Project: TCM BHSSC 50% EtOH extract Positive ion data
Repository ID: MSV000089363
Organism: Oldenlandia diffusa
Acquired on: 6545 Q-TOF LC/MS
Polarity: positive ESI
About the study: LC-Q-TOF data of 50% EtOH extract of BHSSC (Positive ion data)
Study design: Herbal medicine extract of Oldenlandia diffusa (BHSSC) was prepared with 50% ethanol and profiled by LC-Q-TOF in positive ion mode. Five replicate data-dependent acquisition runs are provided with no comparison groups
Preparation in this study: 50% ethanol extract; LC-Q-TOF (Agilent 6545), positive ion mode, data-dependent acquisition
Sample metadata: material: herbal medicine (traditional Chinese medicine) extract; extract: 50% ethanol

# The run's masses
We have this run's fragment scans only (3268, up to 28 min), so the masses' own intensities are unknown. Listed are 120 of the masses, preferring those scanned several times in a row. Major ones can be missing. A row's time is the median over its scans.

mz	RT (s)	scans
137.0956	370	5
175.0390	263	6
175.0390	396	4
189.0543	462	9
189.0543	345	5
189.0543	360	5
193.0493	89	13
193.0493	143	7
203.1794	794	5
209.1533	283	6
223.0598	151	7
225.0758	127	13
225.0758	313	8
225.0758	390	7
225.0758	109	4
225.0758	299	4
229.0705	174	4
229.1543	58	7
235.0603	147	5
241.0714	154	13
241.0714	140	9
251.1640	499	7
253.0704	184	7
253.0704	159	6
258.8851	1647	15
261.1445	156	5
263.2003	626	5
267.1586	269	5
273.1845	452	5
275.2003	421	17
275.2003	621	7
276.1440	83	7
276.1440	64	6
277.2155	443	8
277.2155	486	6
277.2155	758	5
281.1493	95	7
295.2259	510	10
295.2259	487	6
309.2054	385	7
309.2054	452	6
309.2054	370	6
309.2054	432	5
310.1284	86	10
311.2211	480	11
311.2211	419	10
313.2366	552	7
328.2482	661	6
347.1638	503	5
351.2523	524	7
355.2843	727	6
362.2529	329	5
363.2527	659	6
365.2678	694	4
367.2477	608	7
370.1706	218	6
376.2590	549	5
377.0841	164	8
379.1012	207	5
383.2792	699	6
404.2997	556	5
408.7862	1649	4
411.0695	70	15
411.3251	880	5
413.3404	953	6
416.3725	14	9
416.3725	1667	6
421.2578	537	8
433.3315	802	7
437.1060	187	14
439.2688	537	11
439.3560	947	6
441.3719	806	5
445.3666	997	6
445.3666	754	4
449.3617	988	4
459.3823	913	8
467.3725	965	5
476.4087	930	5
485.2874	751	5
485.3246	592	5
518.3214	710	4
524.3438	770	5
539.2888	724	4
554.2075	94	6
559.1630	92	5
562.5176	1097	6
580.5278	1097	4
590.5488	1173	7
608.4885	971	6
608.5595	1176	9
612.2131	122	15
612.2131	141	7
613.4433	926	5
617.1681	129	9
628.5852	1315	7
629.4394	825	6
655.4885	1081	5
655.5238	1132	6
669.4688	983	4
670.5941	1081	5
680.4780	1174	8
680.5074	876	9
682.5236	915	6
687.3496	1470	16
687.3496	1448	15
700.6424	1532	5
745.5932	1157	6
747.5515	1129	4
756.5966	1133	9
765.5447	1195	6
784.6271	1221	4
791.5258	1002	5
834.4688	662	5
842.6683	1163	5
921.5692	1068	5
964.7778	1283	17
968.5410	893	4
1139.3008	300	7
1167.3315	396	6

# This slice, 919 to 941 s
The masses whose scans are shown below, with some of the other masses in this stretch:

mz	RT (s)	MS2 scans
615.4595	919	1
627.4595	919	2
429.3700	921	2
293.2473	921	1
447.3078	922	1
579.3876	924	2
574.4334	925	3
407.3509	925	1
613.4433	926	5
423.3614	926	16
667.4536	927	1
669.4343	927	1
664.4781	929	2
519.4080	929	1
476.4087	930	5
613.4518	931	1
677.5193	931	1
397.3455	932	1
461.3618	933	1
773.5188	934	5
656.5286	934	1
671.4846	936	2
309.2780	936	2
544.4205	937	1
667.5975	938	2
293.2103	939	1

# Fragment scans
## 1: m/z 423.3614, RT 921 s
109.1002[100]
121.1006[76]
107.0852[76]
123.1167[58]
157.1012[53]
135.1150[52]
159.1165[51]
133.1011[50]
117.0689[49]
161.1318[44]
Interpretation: Ion formula probably C30H47O+.

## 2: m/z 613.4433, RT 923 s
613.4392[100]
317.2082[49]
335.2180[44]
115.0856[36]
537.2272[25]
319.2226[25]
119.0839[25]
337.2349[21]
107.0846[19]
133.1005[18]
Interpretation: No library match. No formula scored well. Low-mass fragments fit 115.0856 C5H11N2O+, 107.0846 C8H11+.

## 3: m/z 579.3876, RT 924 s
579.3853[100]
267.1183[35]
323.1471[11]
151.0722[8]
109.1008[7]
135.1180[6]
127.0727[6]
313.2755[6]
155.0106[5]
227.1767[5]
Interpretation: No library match. No formula scored well. Low-mass fragments fit 109.1008 C8H13+.

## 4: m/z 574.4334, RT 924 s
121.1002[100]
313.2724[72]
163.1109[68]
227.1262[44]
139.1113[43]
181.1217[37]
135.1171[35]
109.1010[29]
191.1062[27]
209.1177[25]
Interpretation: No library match. No formula scored well. Low-mass fragments fit 163.1109 C11H15O+, 139.1113 C9H15O+, 109.1010 C8H13+.

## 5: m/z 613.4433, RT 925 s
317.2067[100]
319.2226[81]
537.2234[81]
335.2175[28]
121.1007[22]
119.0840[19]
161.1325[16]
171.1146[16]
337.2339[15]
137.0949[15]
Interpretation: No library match. No formula scored well.

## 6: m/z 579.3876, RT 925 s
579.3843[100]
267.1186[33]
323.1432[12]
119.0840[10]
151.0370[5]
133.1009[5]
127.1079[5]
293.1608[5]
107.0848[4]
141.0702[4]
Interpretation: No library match. No formula scored well. Low-mass fragments fit 107.0848 C8H11+.

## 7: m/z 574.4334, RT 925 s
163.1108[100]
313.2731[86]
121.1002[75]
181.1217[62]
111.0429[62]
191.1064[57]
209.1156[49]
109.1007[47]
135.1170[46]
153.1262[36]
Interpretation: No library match. No formula scored well. Low-mass fragments fit 163.1108 C11H15O+, 109.1007 C8H13+.

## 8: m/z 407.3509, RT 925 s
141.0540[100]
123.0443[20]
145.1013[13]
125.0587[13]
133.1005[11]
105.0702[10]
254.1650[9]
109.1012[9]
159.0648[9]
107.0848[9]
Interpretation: C26H47O3+; most likely C26H46O3 as [M+H]+. No structure assigned.
Chance of each structure for C26H46O3 [M+H]+:
  32% CCC1C(O)C2C3CCC(C(C)CCCO)C3(C)CCC2C2(C)CCC(O)CC12
  12% CC(CCCCCO)C1CCC2C3C(O)CC4CC(O)CCC4(C)C3CCC12C
  5% [3-(2-ethylhexoxy)-5-undecoxyphenyl]methanol, CCCCCCCCCCCOc1cc(CO)cc(OCC(CC)CCCC)c1
  51% none of these

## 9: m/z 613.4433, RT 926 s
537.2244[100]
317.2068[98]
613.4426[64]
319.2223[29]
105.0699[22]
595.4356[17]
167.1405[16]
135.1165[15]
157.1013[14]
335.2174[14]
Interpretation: Ion formula probably C36H62NaO6+.

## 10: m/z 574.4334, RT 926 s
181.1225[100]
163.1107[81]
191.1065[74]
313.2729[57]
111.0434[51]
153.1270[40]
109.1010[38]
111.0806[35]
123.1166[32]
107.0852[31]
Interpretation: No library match. No formula scored well. Low-mass fragments fit 163.1107 C11H15O+, 153.1270 C10H17O+, 123.1166 C9H15+, 111.0434 C6H7O2+, 109.1010 C8H13+.

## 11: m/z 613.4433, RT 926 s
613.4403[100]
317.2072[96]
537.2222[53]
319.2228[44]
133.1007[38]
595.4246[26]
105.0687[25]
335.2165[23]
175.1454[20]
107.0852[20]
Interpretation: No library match. No formula scored well. Low-mass fragments fit 107.0852 C8H11+.

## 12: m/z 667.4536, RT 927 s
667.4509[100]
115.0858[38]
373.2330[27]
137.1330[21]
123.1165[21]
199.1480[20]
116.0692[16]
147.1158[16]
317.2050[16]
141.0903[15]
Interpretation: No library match. No formula scored well. Low-mass fragments fit 147.1158 C11H15+, 141.0903 C8H13O2+, 123.1165 C9H15+, 115.0858 C5H11N2O+.

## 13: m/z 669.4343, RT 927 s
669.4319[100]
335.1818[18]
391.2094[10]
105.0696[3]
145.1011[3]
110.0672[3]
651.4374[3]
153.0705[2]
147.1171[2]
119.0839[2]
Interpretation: Ion formula probably C40H61O8+.

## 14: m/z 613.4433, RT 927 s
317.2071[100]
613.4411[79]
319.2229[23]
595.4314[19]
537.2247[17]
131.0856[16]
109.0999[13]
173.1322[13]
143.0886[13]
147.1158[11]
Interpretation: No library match. No formula scored well. Mass differences fit H2O to 595.4314. Low-mass fragments fit 173.1322 C13H17+, 147.1158 C11H15+.

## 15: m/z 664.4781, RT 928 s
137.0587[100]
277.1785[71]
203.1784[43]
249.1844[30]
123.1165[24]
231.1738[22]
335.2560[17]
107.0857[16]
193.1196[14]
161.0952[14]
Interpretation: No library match. No formula scored well. Low-mass fragments fit 123.1165 C9H15+.

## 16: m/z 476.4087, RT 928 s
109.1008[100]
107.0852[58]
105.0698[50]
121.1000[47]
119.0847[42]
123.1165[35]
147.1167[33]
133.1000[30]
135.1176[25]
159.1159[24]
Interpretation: C30H54NO3+; most likely C30H50O3 as [M+NH4]+. No structure assigned.

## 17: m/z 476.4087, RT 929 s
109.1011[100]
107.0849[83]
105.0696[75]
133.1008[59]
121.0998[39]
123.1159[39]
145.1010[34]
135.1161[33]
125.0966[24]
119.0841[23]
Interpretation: C30H54NO3+; most likely C30H50O3 as [M+NH4]+. No structure assigned.

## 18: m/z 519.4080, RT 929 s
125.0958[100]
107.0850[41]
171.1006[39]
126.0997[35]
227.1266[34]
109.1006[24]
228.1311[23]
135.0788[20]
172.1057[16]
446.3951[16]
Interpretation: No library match. No formula scored well. Low-mass fragments fit 171.1006 C9H15O3+, 125.0958 C8H13O+, 109.1006 C8H13+, 107.0850 C8H11+.

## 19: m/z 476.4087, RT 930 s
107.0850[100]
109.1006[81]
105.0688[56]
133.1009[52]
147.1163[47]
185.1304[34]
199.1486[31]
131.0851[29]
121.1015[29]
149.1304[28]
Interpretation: C30H54NO3+; most likely C30H50O3 as [M+NH4]+. No structure assigned.

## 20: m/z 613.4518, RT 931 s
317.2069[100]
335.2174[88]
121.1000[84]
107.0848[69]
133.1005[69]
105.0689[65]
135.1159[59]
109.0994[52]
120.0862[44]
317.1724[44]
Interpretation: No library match. No formula scored well. Low-mass fragments fit 135.1159 C10H15+, 107.0848 C8H11+, 105.0689 C8H9+.

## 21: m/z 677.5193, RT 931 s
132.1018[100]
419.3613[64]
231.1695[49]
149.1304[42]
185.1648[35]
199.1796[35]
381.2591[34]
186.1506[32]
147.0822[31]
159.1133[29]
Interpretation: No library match. No formula scored well. Low-mass fragments fit 132.1018 C6H14NO2+.

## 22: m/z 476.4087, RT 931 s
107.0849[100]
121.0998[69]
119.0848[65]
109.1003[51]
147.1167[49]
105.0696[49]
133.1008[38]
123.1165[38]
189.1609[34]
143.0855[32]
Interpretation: C30H54NO3+; most likely C30H50O3 as [M+NH4]+. No structure assigned.

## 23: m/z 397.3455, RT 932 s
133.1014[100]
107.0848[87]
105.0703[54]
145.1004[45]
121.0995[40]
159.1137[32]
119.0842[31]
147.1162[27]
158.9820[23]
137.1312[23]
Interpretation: C28H45O+; most likely C28H44O as [M+H]+. No structure assigned. Class: Steroids and steroid derivatives.
Chance of each structure:
  46% ergosta-5,7,24(28)-trien-3beta-ol, C=C(CCC(C)C1CCC2C3=CC=C4CC(O)CCC4(C)C3CCC21C)C(C)C as [M+H]+
  7% 24-methylene-5alpha-cholestan-3alpha,12alpha,16alpha-triol, C=C(CCC(C)C1C(O)CC2C3CCC4CC(O)CCC4(C)C3CC(O)C21C)C(C)C as [M+H-2H2O]+
  4% C=C1C(O)CCC2(C)C1CCC1=C3CCC(C(C)CCC=C(C)C)C3(C)CCC12 as [M+H]+
  4% C=C(CCC(C)C1CCC2C3=CC=C4CCCCC4(C)C3CCC21C)C(C)CO as [M+H]+
  39% none of these

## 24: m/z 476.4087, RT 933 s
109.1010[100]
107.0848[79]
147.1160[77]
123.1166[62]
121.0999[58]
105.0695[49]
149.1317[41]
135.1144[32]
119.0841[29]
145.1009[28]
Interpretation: C30H54NO3+; most likely C30H50O3 as [M+NH4]+. No structure assigned.

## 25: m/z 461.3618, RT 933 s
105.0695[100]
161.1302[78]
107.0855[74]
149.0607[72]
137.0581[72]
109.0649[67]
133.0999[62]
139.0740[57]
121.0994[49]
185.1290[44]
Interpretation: Ion formula probably C29H49O4+.

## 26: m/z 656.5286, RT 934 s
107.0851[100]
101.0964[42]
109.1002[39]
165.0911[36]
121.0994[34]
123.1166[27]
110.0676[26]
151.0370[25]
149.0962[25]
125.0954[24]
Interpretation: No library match. No formula scored well. Low-mass fragments fit 125.0954 C8H13O+, 123.1166 C9H15+, 109.1002 C8H13+, 107.0851 C8H11+.

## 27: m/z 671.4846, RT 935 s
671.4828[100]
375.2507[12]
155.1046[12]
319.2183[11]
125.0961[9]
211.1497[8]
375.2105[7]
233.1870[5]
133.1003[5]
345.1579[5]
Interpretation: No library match. No formula scored well.

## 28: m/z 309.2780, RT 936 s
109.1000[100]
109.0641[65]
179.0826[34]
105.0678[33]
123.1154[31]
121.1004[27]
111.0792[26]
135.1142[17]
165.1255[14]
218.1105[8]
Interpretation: Composition C20H37O2+; not identified further.

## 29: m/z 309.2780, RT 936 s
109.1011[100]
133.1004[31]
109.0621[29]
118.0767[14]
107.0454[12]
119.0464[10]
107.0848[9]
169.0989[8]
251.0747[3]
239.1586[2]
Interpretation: Ion formula probably C20H37O2+.

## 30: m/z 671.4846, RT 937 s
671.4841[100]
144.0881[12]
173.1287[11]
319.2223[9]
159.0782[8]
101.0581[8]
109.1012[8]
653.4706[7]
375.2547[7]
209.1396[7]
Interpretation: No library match. No formula scored well. Mass differences fit H2O to 653.4706. Low-mass fragments fit 109.1012 C8H13+.

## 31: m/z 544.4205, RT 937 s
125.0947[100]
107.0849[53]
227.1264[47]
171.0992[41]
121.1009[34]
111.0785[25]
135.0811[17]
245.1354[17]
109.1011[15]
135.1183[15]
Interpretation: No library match. No formula scored well. Low-mass fragments fit 109.1011 C8H13+, 107.0849 C8H11+.

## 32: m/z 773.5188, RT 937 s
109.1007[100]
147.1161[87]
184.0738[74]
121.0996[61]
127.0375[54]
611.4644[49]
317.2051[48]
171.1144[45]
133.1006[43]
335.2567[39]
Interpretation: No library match. No formula scored well. Mass differences fit C6H10O5 to 611.4644. Low-mass fragments fit 147.1161 C11H15+, 109.1007 C8H13+.

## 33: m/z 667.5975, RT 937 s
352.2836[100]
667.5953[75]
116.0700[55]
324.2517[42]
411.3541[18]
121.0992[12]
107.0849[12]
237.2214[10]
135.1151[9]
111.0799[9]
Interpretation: Ion formula probably C40H79N2O5+.

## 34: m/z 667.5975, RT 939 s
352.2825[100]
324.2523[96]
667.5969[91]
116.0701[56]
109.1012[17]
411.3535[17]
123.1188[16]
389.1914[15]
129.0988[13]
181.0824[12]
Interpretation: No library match. Tentative formulas, best first: C40H79N2O5+ 0.29. Low-mass fragments fit 116.0701 C5H10NO2+, 109.1012 C8H13+.

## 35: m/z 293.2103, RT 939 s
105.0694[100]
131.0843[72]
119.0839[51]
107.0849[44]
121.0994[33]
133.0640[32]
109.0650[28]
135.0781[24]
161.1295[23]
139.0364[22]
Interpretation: Composition C18H29O3+; not identified further.

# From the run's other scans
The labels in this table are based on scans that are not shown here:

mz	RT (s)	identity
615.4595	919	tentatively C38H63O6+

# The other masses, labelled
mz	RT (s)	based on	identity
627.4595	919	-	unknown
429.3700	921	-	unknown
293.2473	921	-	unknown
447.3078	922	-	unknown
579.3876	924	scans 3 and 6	unknown
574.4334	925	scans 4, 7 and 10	unknown
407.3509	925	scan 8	probably C26H46O3 [M+H]+
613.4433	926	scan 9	tentatively C36H62NaO6+
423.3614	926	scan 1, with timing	probably [M+H-2H2O]+ of the molecule that gives 476.4087 (C30H50O3)
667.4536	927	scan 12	unknown
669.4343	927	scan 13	tentatively C40H61O8+
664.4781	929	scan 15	unknown
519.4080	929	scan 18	unknown
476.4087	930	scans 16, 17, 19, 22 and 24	probably C30H50O3 [M+NH4]+
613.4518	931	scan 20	unknown
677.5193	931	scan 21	unknown
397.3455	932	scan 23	probably C28H44O [M+H]+
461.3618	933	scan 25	tentatively C29H49O4+
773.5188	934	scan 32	unknown
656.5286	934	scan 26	unknown
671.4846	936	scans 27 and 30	unknown
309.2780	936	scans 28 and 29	C20H37O2+
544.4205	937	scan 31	unknown
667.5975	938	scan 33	tentatively C40H79N2O5+
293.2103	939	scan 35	C18H29O3+

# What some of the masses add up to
- At 930 s, 2 masses probably come from one molecule, C30H50O3: 476.4087 [M+NH4]+ and 423.3614 [M+H-2H2O]+.